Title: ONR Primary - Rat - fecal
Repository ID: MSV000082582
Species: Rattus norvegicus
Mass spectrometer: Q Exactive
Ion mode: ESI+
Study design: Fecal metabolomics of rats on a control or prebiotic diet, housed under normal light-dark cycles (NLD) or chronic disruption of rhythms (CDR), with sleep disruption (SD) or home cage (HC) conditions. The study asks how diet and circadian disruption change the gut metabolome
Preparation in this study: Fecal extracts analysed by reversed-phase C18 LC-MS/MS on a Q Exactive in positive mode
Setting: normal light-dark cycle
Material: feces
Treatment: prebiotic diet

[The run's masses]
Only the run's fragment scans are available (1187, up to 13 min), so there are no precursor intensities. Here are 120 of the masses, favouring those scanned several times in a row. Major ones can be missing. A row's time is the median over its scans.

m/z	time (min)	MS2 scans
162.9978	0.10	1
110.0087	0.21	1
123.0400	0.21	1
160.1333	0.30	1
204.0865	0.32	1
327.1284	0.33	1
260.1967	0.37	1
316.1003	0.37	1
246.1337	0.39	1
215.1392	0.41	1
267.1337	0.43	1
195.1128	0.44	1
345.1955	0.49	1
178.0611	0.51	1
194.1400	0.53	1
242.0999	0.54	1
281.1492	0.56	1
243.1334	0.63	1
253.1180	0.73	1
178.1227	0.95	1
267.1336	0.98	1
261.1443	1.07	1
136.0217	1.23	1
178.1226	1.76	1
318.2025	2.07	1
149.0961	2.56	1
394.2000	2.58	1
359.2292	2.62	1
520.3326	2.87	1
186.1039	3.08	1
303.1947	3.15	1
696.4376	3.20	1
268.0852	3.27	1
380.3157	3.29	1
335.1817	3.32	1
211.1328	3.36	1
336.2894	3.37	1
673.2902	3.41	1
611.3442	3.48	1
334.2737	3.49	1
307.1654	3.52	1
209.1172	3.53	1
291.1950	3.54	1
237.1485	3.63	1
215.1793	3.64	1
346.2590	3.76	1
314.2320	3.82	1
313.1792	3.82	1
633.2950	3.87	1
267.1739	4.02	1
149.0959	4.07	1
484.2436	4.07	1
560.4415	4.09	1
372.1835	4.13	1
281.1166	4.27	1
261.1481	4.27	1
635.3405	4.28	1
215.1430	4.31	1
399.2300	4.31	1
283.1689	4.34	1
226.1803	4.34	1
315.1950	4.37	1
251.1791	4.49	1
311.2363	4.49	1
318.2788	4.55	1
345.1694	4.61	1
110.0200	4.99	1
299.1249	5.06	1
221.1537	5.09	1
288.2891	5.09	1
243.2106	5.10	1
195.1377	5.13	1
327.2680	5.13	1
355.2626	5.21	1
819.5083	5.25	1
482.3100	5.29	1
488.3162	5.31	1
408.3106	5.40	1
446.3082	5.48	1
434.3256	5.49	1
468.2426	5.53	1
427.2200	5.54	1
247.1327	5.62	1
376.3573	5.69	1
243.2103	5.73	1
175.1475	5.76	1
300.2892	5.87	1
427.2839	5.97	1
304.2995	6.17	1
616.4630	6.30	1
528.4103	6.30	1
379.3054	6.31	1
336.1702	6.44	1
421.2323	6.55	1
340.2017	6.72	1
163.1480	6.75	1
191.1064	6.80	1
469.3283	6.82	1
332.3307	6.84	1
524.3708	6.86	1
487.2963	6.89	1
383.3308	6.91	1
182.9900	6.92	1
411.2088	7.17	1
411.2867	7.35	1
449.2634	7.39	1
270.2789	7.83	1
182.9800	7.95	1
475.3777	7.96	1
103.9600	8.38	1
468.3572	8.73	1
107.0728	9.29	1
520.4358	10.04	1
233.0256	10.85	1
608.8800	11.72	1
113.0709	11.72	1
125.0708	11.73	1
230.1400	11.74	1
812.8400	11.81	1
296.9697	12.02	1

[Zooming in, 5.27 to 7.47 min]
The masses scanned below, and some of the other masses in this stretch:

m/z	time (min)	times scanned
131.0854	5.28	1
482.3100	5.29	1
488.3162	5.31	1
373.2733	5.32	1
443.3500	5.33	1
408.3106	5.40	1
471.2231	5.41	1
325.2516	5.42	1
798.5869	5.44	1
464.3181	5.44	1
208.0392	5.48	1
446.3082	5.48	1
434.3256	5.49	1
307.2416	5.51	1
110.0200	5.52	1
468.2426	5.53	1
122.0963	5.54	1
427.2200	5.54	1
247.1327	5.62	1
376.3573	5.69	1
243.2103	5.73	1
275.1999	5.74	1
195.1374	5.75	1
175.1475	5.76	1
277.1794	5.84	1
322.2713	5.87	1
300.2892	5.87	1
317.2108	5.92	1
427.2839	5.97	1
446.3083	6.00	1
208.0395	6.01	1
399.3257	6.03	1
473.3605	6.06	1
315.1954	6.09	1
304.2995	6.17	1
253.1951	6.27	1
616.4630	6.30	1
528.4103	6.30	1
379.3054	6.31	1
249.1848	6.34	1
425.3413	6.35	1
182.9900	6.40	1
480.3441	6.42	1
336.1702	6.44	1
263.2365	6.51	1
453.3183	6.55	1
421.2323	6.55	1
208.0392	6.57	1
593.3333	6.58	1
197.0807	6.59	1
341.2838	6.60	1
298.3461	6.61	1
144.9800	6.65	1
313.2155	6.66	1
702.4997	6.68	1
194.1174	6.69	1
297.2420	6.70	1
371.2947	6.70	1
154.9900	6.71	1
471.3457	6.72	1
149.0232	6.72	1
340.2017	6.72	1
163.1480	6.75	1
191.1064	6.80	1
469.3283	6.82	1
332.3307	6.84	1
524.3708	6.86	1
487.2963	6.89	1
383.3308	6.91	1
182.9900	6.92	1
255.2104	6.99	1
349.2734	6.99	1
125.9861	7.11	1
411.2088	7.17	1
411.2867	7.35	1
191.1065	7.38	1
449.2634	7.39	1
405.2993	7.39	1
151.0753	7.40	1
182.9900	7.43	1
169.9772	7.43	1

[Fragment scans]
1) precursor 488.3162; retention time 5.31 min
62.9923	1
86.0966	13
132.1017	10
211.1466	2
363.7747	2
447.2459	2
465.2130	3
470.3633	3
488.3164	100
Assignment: [M+Na]+ of C27H47NO3S; a weak lead is CSCCNC(=O)CCC(C)C1CCC2C3CCC4CC(O)CCC4(C)C3CC(O)C12C or something close to it. Estimated probability 0.52. Likely class: Steroids and steroid derivatives. This ion alone may not settle the call.
Peak formulas, by exact mass:
- m/z 488.3164 precursor
- m/z 132.1017 C6H14NO2+
- m/z 86.0966 C5H12N+

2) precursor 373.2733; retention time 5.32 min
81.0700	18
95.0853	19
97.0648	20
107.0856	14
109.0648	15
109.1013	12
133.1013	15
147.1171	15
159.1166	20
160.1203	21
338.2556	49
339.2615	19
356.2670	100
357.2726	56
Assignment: Ion formula probably C24H37O3+. Some main peaks are unassigned, so the spectrum may be mixed.

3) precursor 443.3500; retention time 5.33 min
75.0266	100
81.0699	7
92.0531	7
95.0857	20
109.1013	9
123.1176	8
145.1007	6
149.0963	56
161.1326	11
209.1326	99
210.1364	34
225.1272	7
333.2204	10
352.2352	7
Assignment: Composition C29H47O3+; not identified further. This scan alone may not settle the call. Estimated probability 0.93.
Peak formulas, by exact mass:
- m/z 225.1272 C16H17O+
- m/z 209.1326 C16H17+
- m/z 161.1326 C12H17+
- m/z 149.0963 C10H13O+
- m/z 145.1007 C11H13+
- m/z 123.1176 C9H15+
- m/z 109.1013 C8H13+
- m/z 95.0857 C7H11+
- m/z 81.0699 C6H9+
Structure candidates for C29H46O3 [M+H]+, most likely first:
- 7-Oxocholesteryl acetate, CC(=O)OC1CCC2(C)C(=CC(=O)C3C2CCC2(C)C(C(C)CCCC(C)C)CCC32)C1 (0.29)
- other (0.71)

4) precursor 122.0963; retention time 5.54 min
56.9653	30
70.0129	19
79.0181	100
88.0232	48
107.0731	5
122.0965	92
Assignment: Composition C8H12N+; not identified further. This ion alone may not settle the call. Some main peaks are unassigned, so the spectrum may be mixed.

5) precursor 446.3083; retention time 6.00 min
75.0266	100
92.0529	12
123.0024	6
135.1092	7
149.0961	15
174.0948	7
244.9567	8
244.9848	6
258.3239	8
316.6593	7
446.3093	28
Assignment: Ion formula probably C27H44NO2S+. Estimated probability 0.51.
Peak formulas, by exact mass:
- m/z 446.3093 precursor
- m/z 174.0948 C8H16NOS+
- m/z 149.0961 C10H13O+
- m/z 92.0529 C3H10NS+
- m/z 75.0266 C3H7S+
Structure candidates for C27H45NO3S [M+H-H2O]+, most likely first:
- CSCCNC(=O)CCC(C)C1CCC2C3C(O)CC4CC(=O)CCC4(C)C3CCC12C (in silico) (0.13)
- other (0.87)

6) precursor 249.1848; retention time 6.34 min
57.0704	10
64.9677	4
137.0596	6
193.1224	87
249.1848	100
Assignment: Likely 3',5'-Bis(tert-butyl)-4'-hydroxyacetophenone, CC(=O)c1cc(C(C)(C)C)c(O)c(C(C)(C)C)c1 (C16H24O2, [M+H]+). Estimated probability 0.76.
Peak formulas, by exact mass:
- m/z 249.1848 precursor
- m/z 193.1224 C12H17O2+
- m/z 137.0596 C8H9O2+
- m/z 57.0704 C4H9+
Structure candidates for C16H24O2 [M+H]+, most likely first:
- 3',5'-Bis(tert-butyl)-4'-hydroxyacetophenone, CC(=O)c1cc(C(C)(C)C)c(O)c(C(C)(C)C)c1 (0.76)
- 1-(3,5-ditert-butyl-2-hydroxyphenyl)ethanone, CC(=O)c1cc(C(C)(C)C)cc(C(C)(C)C)c1O (0.03)
- 7-tert-butyl-2,2,8-trimethyl-3,4-dihydrochromen-6-ol, Cc1c2c(cc(O)c1C(C)(C)C)CCC(C)(C)O2 (0.03)
- other (0.18)

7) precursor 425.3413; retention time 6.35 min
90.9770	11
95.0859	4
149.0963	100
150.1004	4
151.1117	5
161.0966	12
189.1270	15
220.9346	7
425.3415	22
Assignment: C29H45O2+; most likely C29H44O2 as [M+H]+. No structure assigned. Estimated probability 0.87. Likely class: Prenol lipids.
Peak formulas, by exact mass:
- m/z 425.3415 precursor
- m/z 189.1270 C13H17O+
- m/z 161.0966 C11H13O+
- m/z 151.1117 C10H15O+
- m/z 149.0963 C10H13O+
- m/z 95.0859 C7H11+
Structure candidates for C29H44O2 [M+H]+, most likely first:
- alpha-Tocotrienol, CC(C)=CCCC(C)=CCCC(C)=CCCC1(C)CCc2c(C)c(O)c(C)c(C)c2O1 (0.50)
- CC(=CCCC(C)=CCCC(C)=CCCC1(C)CCc2c(C)cc(C)c(C)c2O1)CO (in silico) (0.04)
- other (0.46)

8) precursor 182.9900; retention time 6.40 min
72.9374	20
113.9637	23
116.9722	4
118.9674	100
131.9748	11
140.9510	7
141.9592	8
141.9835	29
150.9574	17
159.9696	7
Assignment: Reads as inorganic or metal-containing ion. Estimated probability 0.80.

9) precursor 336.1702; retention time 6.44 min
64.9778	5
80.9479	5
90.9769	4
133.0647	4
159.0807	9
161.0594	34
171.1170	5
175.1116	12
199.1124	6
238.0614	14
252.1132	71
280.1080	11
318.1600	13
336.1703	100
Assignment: Ion formula probably C20H22N3O2+. Estimated probability 0.73.
Peak formulas, by exact mass:
- m/z 336.1703 precursor
- m/z 318.1600 C20H20N3O+
- m/z 280.1080 C16H14N3O2+
- m/z 252.1132 C15H14N3O+
- m/z 238.0614 C13H8N3O2+
- m/z 199.1124 C14H15O+
- m/z 175.1116 C12H15O+
- m/z 171.1170 C13H15+
- m/z 161.0594 C10H9O2+
- m/z 159.0807 C11H11O+
- m/z 133.0647 C9H9O+
Structure candidates for C20H21N3O2 [M+H]+, most likely first:
- C=C(C)C(=O)c1cc(-n2nc3ccccc3n2)c(O)c(C(C)(C)C)c1 (0.11)
- other (0.89)

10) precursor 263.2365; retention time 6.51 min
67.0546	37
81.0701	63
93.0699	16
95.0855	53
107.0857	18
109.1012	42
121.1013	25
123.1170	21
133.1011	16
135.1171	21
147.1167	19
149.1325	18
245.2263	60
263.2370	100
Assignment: Composition C18H31O+; not identified further. Estimated probability 1.00. Likely class: Fatty Acyls.
Peak formulas, by exact mass:
- m/z 263.2370 precursor
- m/z 245.2263 C18H29+
- m/z 149.1325 C11H17+
- m/z 147.1167 C11H15+
- m/z 135.1171 C10H15+
- m/z 133.1011 C10H13+
- m/z 123.1170 C9H15+
- m/z 121.1013 C9H13+
- m/z 109.1012 C8H13+
- m/z 107.0857 C8H11+
- m/z 95.0855 C7H11+
- m/z 93.0699 C7H9+
- m/z 81.0701 C6H9+
- m/z 67.0546 C5H7+

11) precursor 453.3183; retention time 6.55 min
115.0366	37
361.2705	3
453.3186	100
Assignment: C24H46NaO6+; most likely C24H46O6 as [M+Na]+. No structure assigned. Estimated probability 0.99.
Peak formulas, by exact mass:
- m/z 453.3186 precursor
- m/z 361.2705 C21H38NaO3+
- m/z 115.0366 C3H8NaO3+

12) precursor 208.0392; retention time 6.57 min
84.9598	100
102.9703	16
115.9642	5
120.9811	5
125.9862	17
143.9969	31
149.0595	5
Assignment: Likely calcium adduct ion: CaC7H10N3O2+. Estimated probability 0.80.

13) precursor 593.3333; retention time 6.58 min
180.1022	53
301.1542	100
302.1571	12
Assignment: C33H45N4O6+; most likely C33H44N4O6 as [M+H]+. No structure assigned. Estimated probability 0.98. Likely class: Tetrapyrroles and derivatives.
Peak formulas, by exact mass:
- m/z 301.1542 C17H21N2O3+
- m/z 180.1022 C10H14NO2+
Structure candidates for C33H44N4O6 [M+H]+, most likely first:
- Urobilinogen, CCC1=C(C)C(Cc2[nH]c(Cc3[nH]c(CC4NC(=O)C(C)=C4CC)c(C)c3CCC(=O)O)c(CCC(=O)O)c2C)NC1=O (0.45)
- other (0.55)

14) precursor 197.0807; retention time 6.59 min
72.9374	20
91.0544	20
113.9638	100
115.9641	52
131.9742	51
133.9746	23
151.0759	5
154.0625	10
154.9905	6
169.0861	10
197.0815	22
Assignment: Ion formula probably C10H13O4+. This scan alone may not settle the call. Some main peaks are unassigned, so the spectrum may be mixed.

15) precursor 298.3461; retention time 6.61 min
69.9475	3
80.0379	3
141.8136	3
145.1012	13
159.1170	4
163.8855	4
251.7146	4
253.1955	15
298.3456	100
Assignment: Ion formula probably C20H44N+. This scan alone may not settle the call.

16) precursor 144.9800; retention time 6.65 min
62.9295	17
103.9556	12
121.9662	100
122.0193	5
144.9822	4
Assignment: Reads as inorganic or metal-containing ion. Estimated probability 0.80.

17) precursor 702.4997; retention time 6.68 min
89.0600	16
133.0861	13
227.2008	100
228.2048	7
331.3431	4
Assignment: [M+NH4]+ of C34H68O13; probably CCCCCCCCCCCC(=O)OCCOCCOCCOCCOCCOCCOCCOCCOCCOCCOCCO or a near isomer. Estimated probability 0.74. Likely class: Fatty Acyls.
Peak formulas, by exact mass:
- m/z 227.2008 C14H27O2+
- m/z 133.0861 C6H13O3+
- m/z 89.0600 C4H9O2+

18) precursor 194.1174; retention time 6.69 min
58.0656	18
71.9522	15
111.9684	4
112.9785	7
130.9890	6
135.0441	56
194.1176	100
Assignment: C11H16NO2+; most likely C11H16NO2 as [M]+. No structure assigned. Estimated probability 0.81.
Peak formulas, by exact mass:
- m/z 194.1176 precursor
- m/z 135.0441 C8H7O2+
- m/z 58.0656 C3H8N+
Structure candidates for C11H16NO2 [M]+, most likely first:
- (4-carboxyphenyl)methyl-trimethylazanium, C[N+](C)(C)Cc1ccc(C(=O)O)cc1 (0.48)
- (3-carboxyphenyl)methyl-trimethylazanium, C[N+](C)(C)Cc1cccc(C(=O)O)c1 (0.03)
- other (0.49)

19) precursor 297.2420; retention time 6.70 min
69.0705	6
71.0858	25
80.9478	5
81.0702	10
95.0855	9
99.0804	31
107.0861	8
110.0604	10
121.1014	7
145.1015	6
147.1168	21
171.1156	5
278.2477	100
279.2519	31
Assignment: Ion formula probably C18H33O3+. Some main peaks are unassigned, so the spectrum may be mixed.

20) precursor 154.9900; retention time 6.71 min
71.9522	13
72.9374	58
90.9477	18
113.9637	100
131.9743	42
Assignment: Reads as inorganic or metal-containing ion. Estimated probability 0.80.

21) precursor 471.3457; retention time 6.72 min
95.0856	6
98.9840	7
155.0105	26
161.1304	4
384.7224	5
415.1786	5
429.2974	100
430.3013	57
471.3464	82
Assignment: Ion formula probably C28H48NaO4+. This scan alone may not settle the call. Estimated probability 0.78.
Peak formulas, by exact mass:
- m/z 471.3464 precursor
- m/z 429.2974 C25H42NaO4+
- m/z 95.0856 C7H11+

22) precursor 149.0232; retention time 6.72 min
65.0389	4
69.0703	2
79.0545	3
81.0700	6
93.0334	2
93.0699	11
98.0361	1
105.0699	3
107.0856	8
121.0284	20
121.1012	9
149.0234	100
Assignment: Composition C8H5O3+; not identified further.

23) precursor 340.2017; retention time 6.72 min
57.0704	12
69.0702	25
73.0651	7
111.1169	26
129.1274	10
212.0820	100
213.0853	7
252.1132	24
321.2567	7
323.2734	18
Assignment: C20H26N3O2+; most likely C20H25N3O2 as [M+H]+. No structure assigned. Estimated probability 0.78.
Peak formulas, by exact mass:
- m/z 252.1132 C15H14N3O+
- m/z 212.0820 C12H10N3O+
- m/z 129.1274 C8H17O+
- m/z 111.1169 C8H15+
- m/z 73.0651 C4H9O+
- m/z 69.0702 C5H9+
- m/z 57.0704 C4H9+

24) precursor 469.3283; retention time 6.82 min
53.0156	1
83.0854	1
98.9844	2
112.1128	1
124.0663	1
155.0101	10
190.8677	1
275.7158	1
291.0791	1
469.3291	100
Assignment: Composition C28H46NaO4+; not identified further. This ion alone may not settle the call. Estimated probability 0.92.
Peak formulas, by exact mass:
- m/z 469.3291 precursor
- m/z 83.0854 C6H11+

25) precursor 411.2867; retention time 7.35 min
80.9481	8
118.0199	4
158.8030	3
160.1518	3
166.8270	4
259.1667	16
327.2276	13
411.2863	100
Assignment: Ion formula probably C25H40NaO3+. This scan alone may not settle the call.

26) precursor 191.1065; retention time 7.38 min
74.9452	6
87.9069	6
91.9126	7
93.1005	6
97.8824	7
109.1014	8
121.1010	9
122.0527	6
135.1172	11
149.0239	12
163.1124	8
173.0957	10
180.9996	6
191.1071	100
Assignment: Ion formula probably C12H15O2+.

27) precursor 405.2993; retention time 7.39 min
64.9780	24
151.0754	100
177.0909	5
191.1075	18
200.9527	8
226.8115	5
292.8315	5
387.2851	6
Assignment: [M+H]+ of C25H40O4; a weak lead is 11'-Carboxy-gamma-chromanol, Cc1c(O)cc2c(c1C)OC(C)(CCCC(C)CCCC(C)CCC(=O)O)CC2 or something close to it. Estimated probability 0.51.
Peak formulas, by exact mass:
- m/z 191.1075 C12H15O2+
- m/z 177.0909 C11H13O2+
- m/z 151.0754 C9H11O2+
Structure candidates for C25H40O4 [M+H]+, most likely first:
- 11'-Carboxy-gamma-chromanol, Cc1c(O)cc2c(c1C)OC(C)(CCCC(C)CCCC(C)CCC(=O)O)CC2 (0.42)
- other (0.58)

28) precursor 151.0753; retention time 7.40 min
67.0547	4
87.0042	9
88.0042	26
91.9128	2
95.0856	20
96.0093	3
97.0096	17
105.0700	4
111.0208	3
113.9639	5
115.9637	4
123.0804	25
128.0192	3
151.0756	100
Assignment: Composition C9H11O2+; not identified further. This scan alone may not settle the call.

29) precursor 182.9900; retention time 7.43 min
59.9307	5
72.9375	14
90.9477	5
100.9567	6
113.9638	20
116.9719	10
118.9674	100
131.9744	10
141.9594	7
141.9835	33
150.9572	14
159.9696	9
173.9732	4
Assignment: Reads as inorganic or metal-containing ion. Estimated probability 0.80.

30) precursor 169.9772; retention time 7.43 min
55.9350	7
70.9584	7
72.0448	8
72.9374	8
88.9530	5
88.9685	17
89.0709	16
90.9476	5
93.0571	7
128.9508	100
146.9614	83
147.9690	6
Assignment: Reads as inorganic or metal-containing ion. Estimated probability 0.80.

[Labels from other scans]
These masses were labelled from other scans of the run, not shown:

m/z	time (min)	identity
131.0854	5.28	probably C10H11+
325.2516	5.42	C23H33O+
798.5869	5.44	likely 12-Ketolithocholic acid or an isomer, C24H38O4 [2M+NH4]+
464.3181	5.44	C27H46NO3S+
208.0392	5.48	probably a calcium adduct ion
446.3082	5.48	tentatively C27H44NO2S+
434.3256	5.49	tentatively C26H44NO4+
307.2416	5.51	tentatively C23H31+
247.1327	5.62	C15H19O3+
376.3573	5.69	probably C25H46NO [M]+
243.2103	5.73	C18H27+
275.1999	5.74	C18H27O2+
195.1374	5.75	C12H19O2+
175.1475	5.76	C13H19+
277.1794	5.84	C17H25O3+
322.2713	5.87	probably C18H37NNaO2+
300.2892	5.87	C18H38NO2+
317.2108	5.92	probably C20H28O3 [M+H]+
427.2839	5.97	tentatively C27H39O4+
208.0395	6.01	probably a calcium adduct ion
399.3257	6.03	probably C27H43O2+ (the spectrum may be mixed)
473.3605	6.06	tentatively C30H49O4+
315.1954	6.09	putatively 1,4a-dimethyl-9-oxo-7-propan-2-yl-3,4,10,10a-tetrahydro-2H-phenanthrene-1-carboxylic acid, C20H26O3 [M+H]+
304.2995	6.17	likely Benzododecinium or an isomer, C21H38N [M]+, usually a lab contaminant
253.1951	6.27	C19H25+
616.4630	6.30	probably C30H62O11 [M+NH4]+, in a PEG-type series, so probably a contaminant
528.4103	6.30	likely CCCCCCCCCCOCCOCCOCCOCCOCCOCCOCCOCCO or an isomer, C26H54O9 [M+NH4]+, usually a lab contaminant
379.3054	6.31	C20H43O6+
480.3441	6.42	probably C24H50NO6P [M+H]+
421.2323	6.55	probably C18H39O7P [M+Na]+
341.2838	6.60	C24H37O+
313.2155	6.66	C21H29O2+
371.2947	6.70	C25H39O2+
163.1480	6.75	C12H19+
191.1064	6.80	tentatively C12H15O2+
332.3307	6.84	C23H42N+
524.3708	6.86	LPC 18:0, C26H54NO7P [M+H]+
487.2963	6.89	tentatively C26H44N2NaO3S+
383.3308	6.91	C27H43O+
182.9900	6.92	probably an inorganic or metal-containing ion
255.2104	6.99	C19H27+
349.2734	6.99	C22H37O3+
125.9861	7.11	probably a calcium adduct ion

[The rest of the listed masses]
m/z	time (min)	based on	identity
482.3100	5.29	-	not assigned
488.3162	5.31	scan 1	tentatively CSCCNC(=O)CCC(C)C1CCC2C3CCC4CC(O)CCC4(C)C3CC(O)C12C or an isomer, C27H47NO3S [M+Na]+
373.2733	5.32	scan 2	tentatively C24H37O3+ (the spectrum may be mixed)
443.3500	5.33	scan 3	probably C29H47O3+
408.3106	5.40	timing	probably [M+NH4]+ of the molecule that gives 798.5869 (likely 12-Ketolithocholic acid or an isomer)
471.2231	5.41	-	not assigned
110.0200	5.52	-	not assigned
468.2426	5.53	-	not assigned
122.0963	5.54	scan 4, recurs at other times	probably C8H12N+ (the spectrum may be mixed) (perhaps background, or a peak's tail)
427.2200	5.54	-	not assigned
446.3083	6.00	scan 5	tentatively C27H44NO2S+
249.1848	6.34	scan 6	likely 3',5'-Bis(tert-butyl)-4'-hydroxyacetophenone, C16H24O2 [M+H]+, usually a lab contaminant
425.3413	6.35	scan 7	probably C29H44O2 [M+H]+
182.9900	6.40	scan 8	probably an inorganic or metal-containing ion
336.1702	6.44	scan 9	tentatively C20H22N3O2+
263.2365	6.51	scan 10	C18H31O+
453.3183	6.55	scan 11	probably C24H46O6 [M+Na]+
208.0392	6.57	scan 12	probably a calcium adduct ion
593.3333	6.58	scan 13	probably C33H44N4O6 [M+H]+
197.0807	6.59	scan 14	tentatively C10H13O4+ (the spectrum may be mixed)
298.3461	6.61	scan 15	tentatively C20H44N+
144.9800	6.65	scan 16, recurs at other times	probably an inorganic or metal-containing ion (perhaps background, or a peak's tail)
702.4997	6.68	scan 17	likely CCCCCCCCCCCC(=O)OCCOCCOCCOCCOCCOCCOCCOCCOCCOCCOCCO or an isomer, C34H68O13 [M+NH4]+, usually a lab contaminant
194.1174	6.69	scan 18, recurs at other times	probably C11H16NO2 [M]+ (perhaps background, or a peak's tail)
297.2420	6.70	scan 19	tentatively C18H33O3+ (the spectrum may be mixed)
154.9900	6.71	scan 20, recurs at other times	probably an inorganic or metal-containing ion (perhaps background, or a peak's tail)
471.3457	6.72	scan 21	tentatively C28H48NaO4+
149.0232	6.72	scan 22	probably C8H5O3+
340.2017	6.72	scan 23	probably C20H25N3O2 [M+H]+
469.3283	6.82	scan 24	probably C28H46NaO4+
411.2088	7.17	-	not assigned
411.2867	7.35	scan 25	tentatively C25H40NaO3+
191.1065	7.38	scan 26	tentatively C12H15O2+
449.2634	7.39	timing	probably [M+2Na-H]+ of the molecule that gives 405.2993 (tentatively 11'-Carboxy-gamma-chromanol or an isomer)
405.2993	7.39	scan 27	tentatively 11'-Carboxy-gamma-chromanol or an isomer, C25H40O4 [M+H]+
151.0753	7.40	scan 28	probably C9H11O2+
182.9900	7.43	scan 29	probably an inorganic or metal-containing ion
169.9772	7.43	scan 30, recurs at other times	probably an inorganic or metal-containing ion (perhaps background, or a peak's tail)

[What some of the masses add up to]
- At 5.44 min, 2 masses probably come from one molecule, likely 12-Ketolithocholic acid or an isomer (C24H38O4): 798.5869 [2M+NH4]+ and 408.3106 [M+NH4]+.
- At 7.39 min, 2 masses probably come from one molecule, tentatively 11'-Carboxy-gamma-chromanol or an isomer (C25H40O4): 405.2993 [M+H]+ and 449.2634 [M+2Na-H]+.